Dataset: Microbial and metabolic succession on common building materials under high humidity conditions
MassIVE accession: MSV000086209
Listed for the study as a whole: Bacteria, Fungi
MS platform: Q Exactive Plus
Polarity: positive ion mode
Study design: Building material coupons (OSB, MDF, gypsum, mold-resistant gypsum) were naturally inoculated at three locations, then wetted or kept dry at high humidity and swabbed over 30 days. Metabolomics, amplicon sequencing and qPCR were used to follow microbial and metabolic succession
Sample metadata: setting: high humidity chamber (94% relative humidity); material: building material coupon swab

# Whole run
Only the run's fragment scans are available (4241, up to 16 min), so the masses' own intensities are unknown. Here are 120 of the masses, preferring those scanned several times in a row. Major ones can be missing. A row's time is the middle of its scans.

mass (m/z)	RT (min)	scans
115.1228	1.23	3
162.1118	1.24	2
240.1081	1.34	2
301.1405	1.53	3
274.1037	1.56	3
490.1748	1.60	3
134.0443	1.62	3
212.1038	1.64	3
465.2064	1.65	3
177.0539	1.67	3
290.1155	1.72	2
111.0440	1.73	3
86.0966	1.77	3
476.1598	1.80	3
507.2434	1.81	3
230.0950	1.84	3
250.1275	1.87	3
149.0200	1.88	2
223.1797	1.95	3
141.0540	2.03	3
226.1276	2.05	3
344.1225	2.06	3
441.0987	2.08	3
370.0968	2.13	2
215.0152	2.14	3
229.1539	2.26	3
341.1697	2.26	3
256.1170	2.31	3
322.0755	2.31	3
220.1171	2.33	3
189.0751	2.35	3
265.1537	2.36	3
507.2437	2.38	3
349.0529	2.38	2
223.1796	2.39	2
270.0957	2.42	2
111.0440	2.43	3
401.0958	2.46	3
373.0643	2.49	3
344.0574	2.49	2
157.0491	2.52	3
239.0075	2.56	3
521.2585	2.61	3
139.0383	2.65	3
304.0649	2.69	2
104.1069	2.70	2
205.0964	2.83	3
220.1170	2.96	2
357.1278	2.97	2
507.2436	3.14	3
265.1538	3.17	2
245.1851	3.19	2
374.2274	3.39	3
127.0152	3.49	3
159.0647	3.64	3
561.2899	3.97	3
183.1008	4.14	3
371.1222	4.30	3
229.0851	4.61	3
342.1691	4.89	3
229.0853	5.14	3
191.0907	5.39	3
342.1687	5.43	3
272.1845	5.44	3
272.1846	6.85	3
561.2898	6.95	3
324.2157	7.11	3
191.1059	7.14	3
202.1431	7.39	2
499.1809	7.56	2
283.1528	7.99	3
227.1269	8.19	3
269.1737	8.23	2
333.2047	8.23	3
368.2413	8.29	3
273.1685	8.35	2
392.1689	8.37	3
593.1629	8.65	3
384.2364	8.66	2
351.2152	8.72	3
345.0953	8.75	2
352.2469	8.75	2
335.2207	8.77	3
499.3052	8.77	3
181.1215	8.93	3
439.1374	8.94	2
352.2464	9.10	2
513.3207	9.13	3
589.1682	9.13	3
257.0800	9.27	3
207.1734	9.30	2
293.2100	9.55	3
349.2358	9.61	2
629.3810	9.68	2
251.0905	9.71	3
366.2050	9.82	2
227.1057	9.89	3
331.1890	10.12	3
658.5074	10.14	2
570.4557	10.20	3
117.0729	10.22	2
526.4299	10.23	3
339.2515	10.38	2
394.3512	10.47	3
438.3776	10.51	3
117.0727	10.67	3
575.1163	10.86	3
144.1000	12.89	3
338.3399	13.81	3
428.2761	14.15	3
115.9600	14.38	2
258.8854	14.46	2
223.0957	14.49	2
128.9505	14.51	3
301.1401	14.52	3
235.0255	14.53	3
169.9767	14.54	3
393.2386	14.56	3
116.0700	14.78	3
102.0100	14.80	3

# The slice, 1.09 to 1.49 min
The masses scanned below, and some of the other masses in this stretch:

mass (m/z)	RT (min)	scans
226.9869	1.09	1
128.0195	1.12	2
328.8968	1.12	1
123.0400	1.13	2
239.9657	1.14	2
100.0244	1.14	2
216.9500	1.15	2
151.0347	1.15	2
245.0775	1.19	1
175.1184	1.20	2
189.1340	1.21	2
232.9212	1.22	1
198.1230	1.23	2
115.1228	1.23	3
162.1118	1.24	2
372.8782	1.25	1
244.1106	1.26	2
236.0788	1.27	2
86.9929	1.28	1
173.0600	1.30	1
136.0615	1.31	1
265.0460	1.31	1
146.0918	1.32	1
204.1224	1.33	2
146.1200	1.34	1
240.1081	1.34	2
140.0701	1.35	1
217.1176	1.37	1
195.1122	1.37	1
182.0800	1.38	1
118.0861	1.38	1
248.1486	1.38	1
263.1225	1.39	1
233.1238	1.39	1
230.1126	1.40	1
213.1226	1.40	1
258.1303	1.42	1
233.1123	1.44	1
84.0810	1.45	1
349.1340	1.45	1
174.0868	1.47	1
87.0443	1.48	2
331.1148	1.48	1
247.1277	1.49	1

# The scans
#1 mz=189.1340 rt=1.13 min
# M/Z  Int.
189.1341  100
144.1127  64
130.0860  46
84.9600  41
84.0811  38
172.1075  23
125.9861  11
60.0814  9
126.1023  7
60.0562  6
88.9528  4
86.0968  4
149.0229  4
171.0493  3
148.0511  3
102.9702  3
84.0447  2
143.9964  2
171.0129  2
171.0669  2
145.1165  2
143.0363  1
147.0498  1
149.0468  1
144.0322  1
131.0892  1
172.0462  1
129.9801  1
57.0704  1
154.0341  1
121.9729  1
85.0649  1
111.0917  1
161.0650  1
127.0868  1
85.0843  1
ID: The ion is C7H17N4O2+. Confidence 1.00. Likely class: Carboxylic acids and derivatives.
Peak assignments:
- 189.1341 = C7H17N4O2+ (precursor)
- 172.1075 = C7H14N3O2+ loss of NH3
- 144.1127 = C6H14N3O+ loss of CH3NO
- 130.0860 = C6H12NO2+ loss of CH5N3
- 126.1023 = C6H12N3+ loss of CH5NO2
- 86.0968 = C5H12N+
- 84.0811 = C5H10N+
- 60.0814 = C3H10N+

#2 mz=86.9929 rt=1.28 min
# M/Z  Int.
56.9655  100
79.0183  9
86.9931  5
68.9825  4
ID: Reads as inorganic or metal-containing ion. Confidence 0.80.

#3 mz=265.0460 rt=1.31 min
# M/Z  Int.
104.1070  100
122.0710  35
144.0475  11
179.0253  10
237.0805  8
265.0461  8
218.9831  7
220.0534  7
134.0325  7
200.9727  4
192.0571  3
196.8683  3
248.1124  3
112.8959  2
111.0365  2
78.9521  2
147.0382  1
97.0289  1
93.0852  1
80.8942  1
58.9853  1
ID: Unknown.

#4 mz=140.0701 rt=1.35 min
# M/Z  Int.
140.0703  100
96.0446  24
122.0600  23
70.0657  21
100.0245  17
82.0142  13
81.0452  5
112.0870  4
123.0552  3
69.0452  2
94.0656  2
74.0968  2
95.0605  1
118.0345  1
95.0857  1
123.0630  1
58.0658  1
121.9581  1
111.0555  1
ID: The ion is C7H10NO2+. Confidence 1.00.
Peak assignments:
- 140.0703 = C7H10NO2+ (precursor)
- 122.0600 = C7H8NO+ loss of H2O
- 96.0446 = C5H6NO+ loss of C2H4O
- 94.0656 = C6H8N+ loss of CH2O2
- 70.0657 = C4H8N+ loss of C3H2O2
Candidates for C7H9NO2 [M+H]+, with the chance of each:
- 0.16 1-(2-hydroxyethyl)pyridin-4-one, O=c1ccn(CCO)cc1
- 0.84 not listed

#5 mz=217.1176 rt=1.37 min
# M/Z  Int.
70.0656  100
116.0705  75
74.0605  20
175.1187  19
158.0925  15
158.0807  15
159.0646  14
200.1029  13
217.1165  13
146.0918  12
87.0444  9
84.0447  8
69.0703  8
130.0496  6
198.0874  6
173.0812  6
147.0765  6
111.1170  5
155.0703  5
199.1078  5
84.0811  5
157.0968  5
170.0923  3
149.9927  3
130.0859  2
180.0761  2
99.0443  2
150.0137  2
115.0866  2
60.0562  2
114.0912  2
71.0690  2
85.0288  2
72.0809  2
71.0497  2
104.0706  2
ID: Likely formula C9H16N2O4 ([M+H]+, ion C9H17N2O4+). Confidence 0.97. Likely class: Carboxylic acids and derivatives.
Peak assignments:
- 217.1165 = C9H17N2O4+ (precursor)
- 199.1078 = C9H15N2O3+ loss of H2O
- 173.0812 = C8H13O4+ loss of CH4N2
- 159.0646 = C7H11O4+ loss of C2H6N2
- 158.0807 = C7H12NO3+ loss of C2H5NO
- 157.0968 = C7H13N2O2+ loss of C2H4O2
- 155.0703 = C8H11O3+ loss of CH6N2O
- 147.0765 = C5H11N2O3+ loss of C4H6O
- 130.0496 = C5H8NO3+ loss of C4H9NO
- 116.0705 = C5H10NO2+
- 111.1170 = C8H15+
- 87.0444 = C4H7O2+
- 84.0811 = C5H10N+
- 84.0447 = C4H6NO+
- 74.0605 = C3H8NO+
- 70.0656 = C4H8N+
- 69.0703 = C5H9+

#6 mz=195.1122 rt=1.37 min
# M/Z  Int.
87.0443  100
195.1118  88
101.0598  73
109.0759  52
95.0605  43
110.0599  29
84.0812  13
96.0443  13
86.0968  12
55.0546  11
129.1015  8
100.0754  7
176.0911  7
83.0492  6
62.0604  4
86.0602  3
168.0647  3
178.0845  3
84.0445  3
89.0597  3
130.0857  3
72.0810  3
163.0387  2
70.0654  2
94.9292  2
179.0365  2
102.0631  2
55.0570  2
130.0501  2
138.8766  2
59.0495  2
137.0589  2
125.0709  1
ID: The ion is C10H15N2O2+. Confidence 0.96.
Peak assignments:
- 195.1118 = C10H15N2O2+ (precursor)
- 129.1015 = C6H13N2O+ loss of C4H2O
- 110.0599 = C6H8NO+ loss of C4H7NO
- 109.0759 = C6H9N2+ loss of C4H6O2
- 101.0598 = C5H9O2+ loss of C5H6N2
- 100.0754 = C5H10NO+ loss of C5H5NO
- 96.0443 = C5H6NO+ loss of C5H9NO
- 95.0605 = C5H7N2+
- 87.0443 = C4H7O2+
- 86.0968 = C5H12N+
- 84.0812 = C5H10N+
- 83.0492 = C5H7O+
- 55.0546 = C4H7+

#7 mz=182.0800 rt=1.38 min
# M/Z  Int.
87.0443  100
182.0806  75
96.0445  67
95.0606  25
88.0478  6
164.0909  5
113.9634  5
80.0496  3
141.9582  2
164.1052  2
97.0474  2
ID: The ion is C9H12NO3+. Confidence 0.98.
Peak assignments:
- 182.0806 = C9H12NO3+ (precursor)
- 96.0445 = C5H6NO+ loss of C4H6O2
- 87.0443 = C4H7O2+ loss of C5H5NO

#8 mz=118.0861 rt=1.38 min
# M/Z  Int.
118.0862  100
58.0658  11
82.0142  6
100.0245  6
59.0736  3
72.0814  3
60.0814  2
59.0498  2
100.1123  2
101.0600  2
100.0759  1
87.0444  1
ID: The ion is C5H12NO2+. Confidence 0.97.
Peak assignments:
- 118.0862 = C5H12NO2+ (precursor)
- 101.0600 = C5H9O2+ loss of NH3
- 100.0759 = C5H10NO+ loss of H2O
- 87.0444 = C4H7O2+ loss of CH5N
- 72.0814 = C4H10N+ loss of CH2O2
- 60.0814 = C3H10N+ loss of C2H2O2
- 59.0498 = C3H7O+ loss of C2H5NO
- 58.0658 = C3H8N+ loss of C2H4O2

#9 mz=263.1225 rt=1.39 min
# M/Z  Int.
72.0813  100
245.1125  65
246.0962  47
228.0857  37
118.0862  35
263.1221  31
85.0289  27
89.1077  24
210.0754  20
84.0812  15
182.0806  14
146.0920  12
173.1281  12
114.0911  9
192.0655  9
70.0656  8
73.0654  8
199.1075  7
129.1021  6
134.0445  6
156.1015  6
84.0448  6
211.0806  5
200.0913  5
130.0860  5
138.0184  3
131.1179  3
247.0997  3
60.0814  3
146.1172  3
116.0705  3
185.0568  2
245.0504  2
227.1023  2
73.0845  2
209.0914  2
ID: Likely formula C10H18N2O6 ([M+H]+, ion C10H19N2O6+). Confidence 0.99.
Peak assignments:
- 263.1221 = C10H19N2O6+ (precursor)
- 246.0962 = C10H16NO6+ loss of NH3
- 245.1125 = C10H17N2O5+ loss of H2O
- 228.0857 = C10H14NO5+ loss of H2O + NH3
- 210.0754 = C10H12NO4+ loss of 2 H2O + NH3
- 200.0913 = C9H14NO4+ loss of CH5NO2
- 199.1075 = C9H15N2O3+ loss of CH2O2 + H2O
- 192.0655 = C10H10NO3+
- 182.0806 = C9H12NO3+
- 173.1281 = C8H17N2O2+ loss of C2H2O4
- 156.1015 = C8H14NO2+
- 134.0445 = C4H8NO4+
- 130.0860 = C6H12NO2+
- 129.1021 = C6H13N2O+
- 118.0862 = C5H12NO2+
- 114.0911 = C6H12NO+
- 89.1077 = C4H13N2+
- 85.0289 = C4H5O2+
- 84.0812 = C5H10N+
- 84.0448 = C4H6NO+
- 73.0654 = C4H9O+
- 72.0813 = C4H10N+
- 70.0656 = C4H8N+
Candidates for C10H18N2O6 [M+H]+, with the chance of each:
- 0.49 NCCCCNC(=O)CC(O)(CC(=O)O)C(=O)O
- 0.51 not listed

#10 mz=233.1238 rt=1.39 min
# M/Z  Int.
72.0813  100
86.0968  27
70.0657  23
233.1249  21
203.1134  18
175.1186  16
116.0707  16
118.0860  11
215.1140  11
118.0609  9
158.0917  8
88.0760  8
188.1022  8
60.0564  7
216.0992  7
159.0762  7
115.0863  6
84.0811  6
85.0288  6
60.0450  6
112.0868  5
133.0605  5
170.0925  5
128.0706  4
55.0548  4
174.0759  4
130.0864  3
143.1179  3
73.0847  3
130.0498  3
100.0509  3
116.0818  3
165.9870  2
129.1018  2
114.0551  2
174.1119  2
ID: Likely formula C8H16N4O4 ([M+H]+, ion C8H17N4O4+). Confidence 0.92. Likely class: Carboxylic acids and derivatives.
Peak assignments:
- 233.1249 = C8H17N4O4+ (precursor)
- 215.1140 = C8H15N4O3+ loss of H2O
- 203.1134 = C7H15N4O3+ loss of CH2O
- 188.1022 = C7H14N3O3+ loss of CH3NO
- 175.1186 = C6H15N4O2+ loss of C2H2O2
- 170.0925 = C7H12N3O2+ loss of CH5NO2
- 159.0762 = C6H11N2O3+ loss of C2H6N2O
- 158.0917 = C6H12N3O2+ loss of C2H5NO2
- 133.0605 = C4H9N2O3+
- 118.0860 = C5H12NO2+
- 118.0609 = C3H8N3O2+
- 116.0707 = C5H10NO2+
- 115.0863 = C5H11N2O+
- 112.0868 = C5H10N3+
- 88.0760 = C4H10NO+
- 86.0968 = C5H12N+
- 85.0288 = C4H5O2+
- 84.0811 = C5H10N+
- 72.0813 = C4H10N+
- 70.0657 = C4H8N+
- 60.0450 = C2H6NO+

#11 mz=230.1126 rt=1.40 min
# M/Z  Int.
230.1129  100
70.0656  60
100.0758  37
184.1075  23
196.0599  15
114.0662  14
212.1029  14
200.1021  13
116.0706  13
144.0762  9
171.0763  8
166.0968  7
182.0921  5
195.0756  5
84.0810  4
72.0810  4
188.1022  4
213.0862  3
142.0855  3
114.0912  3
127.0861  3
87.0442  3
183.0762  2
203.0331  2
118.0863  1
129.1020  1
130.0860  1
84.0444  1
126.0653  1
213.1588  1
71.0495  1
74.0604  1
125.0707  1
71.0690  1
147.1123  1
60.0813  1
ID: Likely formula C9H15N3O4 ([M+H]+, ion C9H16N3O4+). Confidence 0.94.
Peak assignments:
- 230.1129 = C9H16N3O4+ (precursor)
- 213.0862 = C9H13N2O4+ loss of NH3
- 212.1029 = C9H14N3O3+ loss of H2O
- 200.1021 = C8H14N3O3+ loss of CH2O
- 195.0756 = C9H11N2O3+ loss of H2O + NH3
- 188.1022 = C7H14N3O3+ loss of C2H2O
- 184.1075 = C8H14N3O2+ loss of CH2O2
- 182.0921 = C8H12N3O2+ loss of CH4O2
- 171.0763 = C7H11N2O3+ loss of C2H5NO
- 166.0968 = C8H12N3O+ loss of CH2O2 + H2O
- 144.0762 = C5H10N3O2+ loss of C4H6O2
- 142.0855 = C7H12NO2+ loss of C2H4N2O2
- 127.0861 = C6H11N2O+
- 116.0706 = C5H10NO2+
- 114.0912 = C6H12NO+
- 114.0662 = C4H8N3O+
- 100.0758 = C5H10NO+
- 87.0442 = C4H7O2+
- 84.0810 = C5H10N+
- 72.0810 = C4H10N+
- 70.0656 = C4H8N+

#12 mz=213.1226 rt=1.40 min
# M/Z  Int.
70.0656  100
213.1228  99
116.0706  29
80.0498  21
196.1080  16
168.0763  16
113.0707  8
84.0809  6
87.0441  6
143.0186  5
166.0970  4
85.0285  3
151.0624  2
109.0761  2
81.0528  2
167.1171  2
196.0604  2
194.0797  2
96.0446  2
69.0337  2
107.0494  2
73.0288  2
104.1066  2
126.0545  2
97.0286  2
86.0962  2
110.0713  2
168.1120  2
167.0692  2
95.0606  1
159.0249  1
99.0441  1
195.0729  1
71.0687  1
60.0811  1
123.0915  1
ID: Likely formula C10H16N2O3 ([M+H]+, ion C10H17N2O3+). Confidence 0.97.
Peak assignments:
- 213.1228 = C10H17N2O3+ (precursor)
- 116.0706 = C5H10NO2+ loss of C5H7NO
- 113.0707 = C5H9N2O+
- 87.0441 = C4H7O2+
- 84.0809 = C5H10N+
- 80.0498 = C5H6N+
- 70.0656 = C4H8N+
Candidates for C10H16N2O3 [M+H]+, with the chance of each:
- 0.39 Pro-Pro, O=C(O)C1CCCN1C(=O)C1CCCN1
- 0.61 not listed

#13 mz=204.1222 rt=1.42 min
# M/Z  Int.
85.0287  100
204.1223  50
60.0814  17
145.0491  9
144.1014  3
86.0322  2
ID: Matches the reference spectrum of Acetylcarnitine. Formula C9H18NO4, ion [M]+, structure CC(=O)OC(CC(=O)O)C[N+](C)(C)C. In shorthand, CAR 2:0. Class: Lipids and lipid-like molecules > Fatty Acyls.
Peak assignments:
- 204.1223 = C9H18NO4+ (precursor)
- 145.0491 = C6H9O4+ loss of C3H9N
- 144.1014 = C7H14NO2+ loss of C2H4O2
- 85.0287 = C4H5O2+ acylcarnitine marker
- 60.0814 = C3H10N+ protonated trimethylamine

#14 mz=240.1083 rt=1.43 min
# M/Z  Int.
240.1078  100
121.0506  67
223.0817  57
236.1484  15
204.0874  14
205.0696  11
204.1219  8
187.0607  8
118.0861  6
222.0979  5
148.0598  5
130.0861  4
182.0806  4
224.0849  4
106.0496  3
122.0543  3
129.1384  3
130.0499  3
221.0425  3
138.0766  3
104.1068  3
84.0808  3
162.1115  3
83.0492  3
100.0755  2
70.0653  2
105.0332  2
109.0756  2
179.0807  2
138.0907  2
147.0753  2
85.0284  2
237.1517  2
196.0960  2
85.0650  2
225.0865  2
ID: Likely formula C9H13N5O3 ([M+H]+, ion C9H14N5O3+). Confidence 0.93.
Peak assignments:
- 240.1078 = C9H14N5O3+ (precursor)
- 223.0817 = C9H11N4O3+ loss of NH3
- 222.0979 = C9H12N5O2+ loss of H2O
- 204.0874 = C9H10N5O+ loss of 2 H2O
- 187.0607 = C9H7N4O+ loss of 2 H2O + NH3
- 138.0766 = C5H8N5+
- 130.0861 = C6H12NO2+
- 130.0499 = C5H8NO3+
- 121.0506 = C5H5N4+
- 118.0861 = C5H12NO2+
- 106.0496 = C3H8NO3+
- 84.0808 = C5H10N+

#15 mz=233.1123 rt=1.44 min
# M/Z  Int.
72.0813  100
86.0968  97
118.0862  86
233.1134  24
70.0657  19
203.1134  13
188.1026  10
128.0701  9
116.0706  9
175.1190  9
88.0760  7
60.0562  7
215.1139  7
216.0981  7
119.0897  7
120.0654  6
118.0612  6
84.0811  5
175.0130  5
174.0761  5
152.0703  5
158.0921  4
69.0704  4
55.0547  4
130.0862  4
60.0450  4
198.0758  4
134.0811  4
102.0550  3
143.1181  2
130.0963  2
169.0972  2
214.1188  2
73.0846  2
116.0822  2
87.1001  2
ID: Likely formula C9H16N2O5 ([M+H]+, ion C9H17N2O5+). Confidence 0.91. Likely class: Carboxylic acids and derivatives.
Peak assignments:
- 233.1134 = C9H17N2O5+ (precursor)
- 174.0761 = C7H12NO4+ loss of C2H5NO
- 152.0703 = C8H10NO2+
- 128.0701 = C6H10NO2+
- 120.0654 = C4H10NO3+
- 118.0862 = C5H12NO2+
- 116.0706 = C5H10NO2+
- 88.0760 = C4H10NO+
- 86.0968 = C5H12N+
- 84.0811 = C5H10N+
- 72.0813 = C4H10N+
- 70.0657 = C4H8N+
- 69.0704 = C5H9+

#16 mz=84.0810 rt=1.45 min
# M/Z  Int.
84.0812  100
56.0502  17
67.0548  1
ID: The ion is C5H10N+. Confidence 0.91.
Peak assignments:
- 84.0812 = C5H10N+ (precursor)
- 67.0548 = C5H7+ loss of NH3
- 56.0502 = C3H6N+ loss of C2H4
Candidates for C5H9N [M+H]+, with the chance of each:
- 0.28 Pentanenitrile, CCCCC#N
- 0.04 2-methyl-3-methylideneazetidine, C=C1CNC1C
- 0.68 not listed

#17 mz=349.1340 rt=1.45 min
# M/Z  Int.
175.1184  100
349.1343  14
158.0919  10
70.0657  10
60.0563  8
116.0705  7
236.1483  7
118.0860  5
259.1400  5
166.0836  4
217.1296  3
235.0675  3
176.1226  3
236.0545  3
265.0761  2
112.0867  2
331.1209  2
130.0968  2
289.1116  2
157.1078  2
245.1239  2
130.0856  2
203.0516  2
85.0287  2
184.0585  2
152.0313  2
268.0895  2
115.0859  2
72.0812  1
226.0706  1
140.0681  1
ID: Likely formula C12H20N4O8 ([M+H]+, ion C12H21N4O8+). Confidence 0.97. Likely class: Carboxylic acids and derivatives.
Peak assignments:
- 349.1343 = C12H21N4O8+ (precursor)
- 259.1400 = C10H19N4O4+ loss of C2H2O4
- 175.1184 = C6H15N4O2+
- 158.0919 = C6H12N3O2+
- 118.0860 = C5H12NO2+
- 116.0705 = C5H10NO2+
- 70.0657 = C4H8N+
Candidates for C12H20N4O8 [M+H]+, with the chance of each:
- 0.17 N=C(N)NCCCC(NC(=O)C(O)(CC(=O)O)CC(=O)O)C(=O)O
- 0.04 NC(N)=NCCCC(N)C(=O)OC(=O)CC(O)(CC(=O)O)C(=O)O
- 0.03 N2-(2-Carboxymethyl-2-hydroxysuccinoyl)arginine, COC(=O)C(O)(CC(=O)O)C(=O)NC(CCCNC(=N)N)C(=O)O
- 0.76 not listed

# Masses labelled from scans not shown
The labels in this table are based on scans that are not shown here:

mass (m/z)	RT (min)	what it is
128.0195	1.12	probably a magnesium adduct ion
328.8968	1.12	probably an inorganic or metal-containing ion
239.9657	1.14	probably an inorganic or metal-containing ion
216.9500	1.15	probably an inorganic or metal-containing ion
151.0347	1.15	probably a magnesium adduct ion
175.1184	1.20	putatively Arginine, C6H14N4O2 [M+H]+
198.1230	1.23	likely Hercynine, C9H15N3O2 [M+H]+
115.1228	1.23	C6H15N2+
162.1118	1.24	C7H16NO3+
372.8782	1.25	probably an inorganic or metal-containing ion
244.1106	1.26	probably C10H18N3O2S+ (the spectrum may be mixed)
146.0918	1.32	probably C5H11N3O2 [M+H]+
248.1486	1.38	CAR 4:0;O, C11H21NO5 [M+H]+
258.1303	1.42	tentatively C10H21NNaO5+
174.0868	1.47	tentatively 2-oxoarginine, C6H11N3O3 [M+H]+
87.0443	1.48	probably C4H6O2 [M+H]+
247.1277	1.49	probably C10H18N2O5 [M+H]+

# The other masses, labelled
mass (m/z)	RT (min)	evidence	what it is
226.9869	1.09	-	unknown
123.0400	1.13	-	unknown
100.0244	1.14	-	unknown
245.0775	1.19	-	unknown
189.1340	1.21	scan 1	C7H17N4O2+
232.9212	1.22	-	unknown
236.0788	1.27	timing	probably [M+K]+ of the molecule that gives 198.1230 (likely Hercynine)
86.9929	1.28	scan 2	probably an inorganic or metal-containing ion
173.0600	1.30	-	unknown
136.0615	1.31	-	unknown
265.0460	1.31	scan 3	unknown
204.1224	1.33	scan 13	putatively Acetylcarnitine, C9H18NO4 [M]+
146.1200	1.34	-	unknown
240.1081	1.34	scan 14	probably C9H13N5O3 [M+H]+
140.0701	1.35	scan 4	C7H10NO2+
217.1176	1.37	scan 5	probably C9H16N2O4 [M+H]+
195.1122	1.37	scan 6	C10H15N2O2+
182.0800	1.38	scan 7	C9H12NO3+
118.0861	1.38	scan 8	C5H12NO2+
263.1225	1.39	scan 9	probably C10H18N2O6 [M+H]+
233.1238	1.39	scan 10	probably C8H16N4O4 [M+H]+
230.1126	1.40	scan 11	probably C9H15N3O4 [M+H]+
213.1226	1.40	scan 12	probably C10H16N2O3 [M+H]+
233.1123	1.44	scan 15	probably C9H16N2O5 [M+H]+
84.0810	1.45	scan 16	C5H10N+
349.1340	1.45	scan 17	probably C12H20N4O8 [M+H]+
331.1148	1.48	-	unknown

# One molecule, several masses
- At 1.23 min, 2 masses probably come from one molecule, likely Hercynine (C9H15N3O2): 198.1230 [M+H]+ and 236.0788 [M+K]+.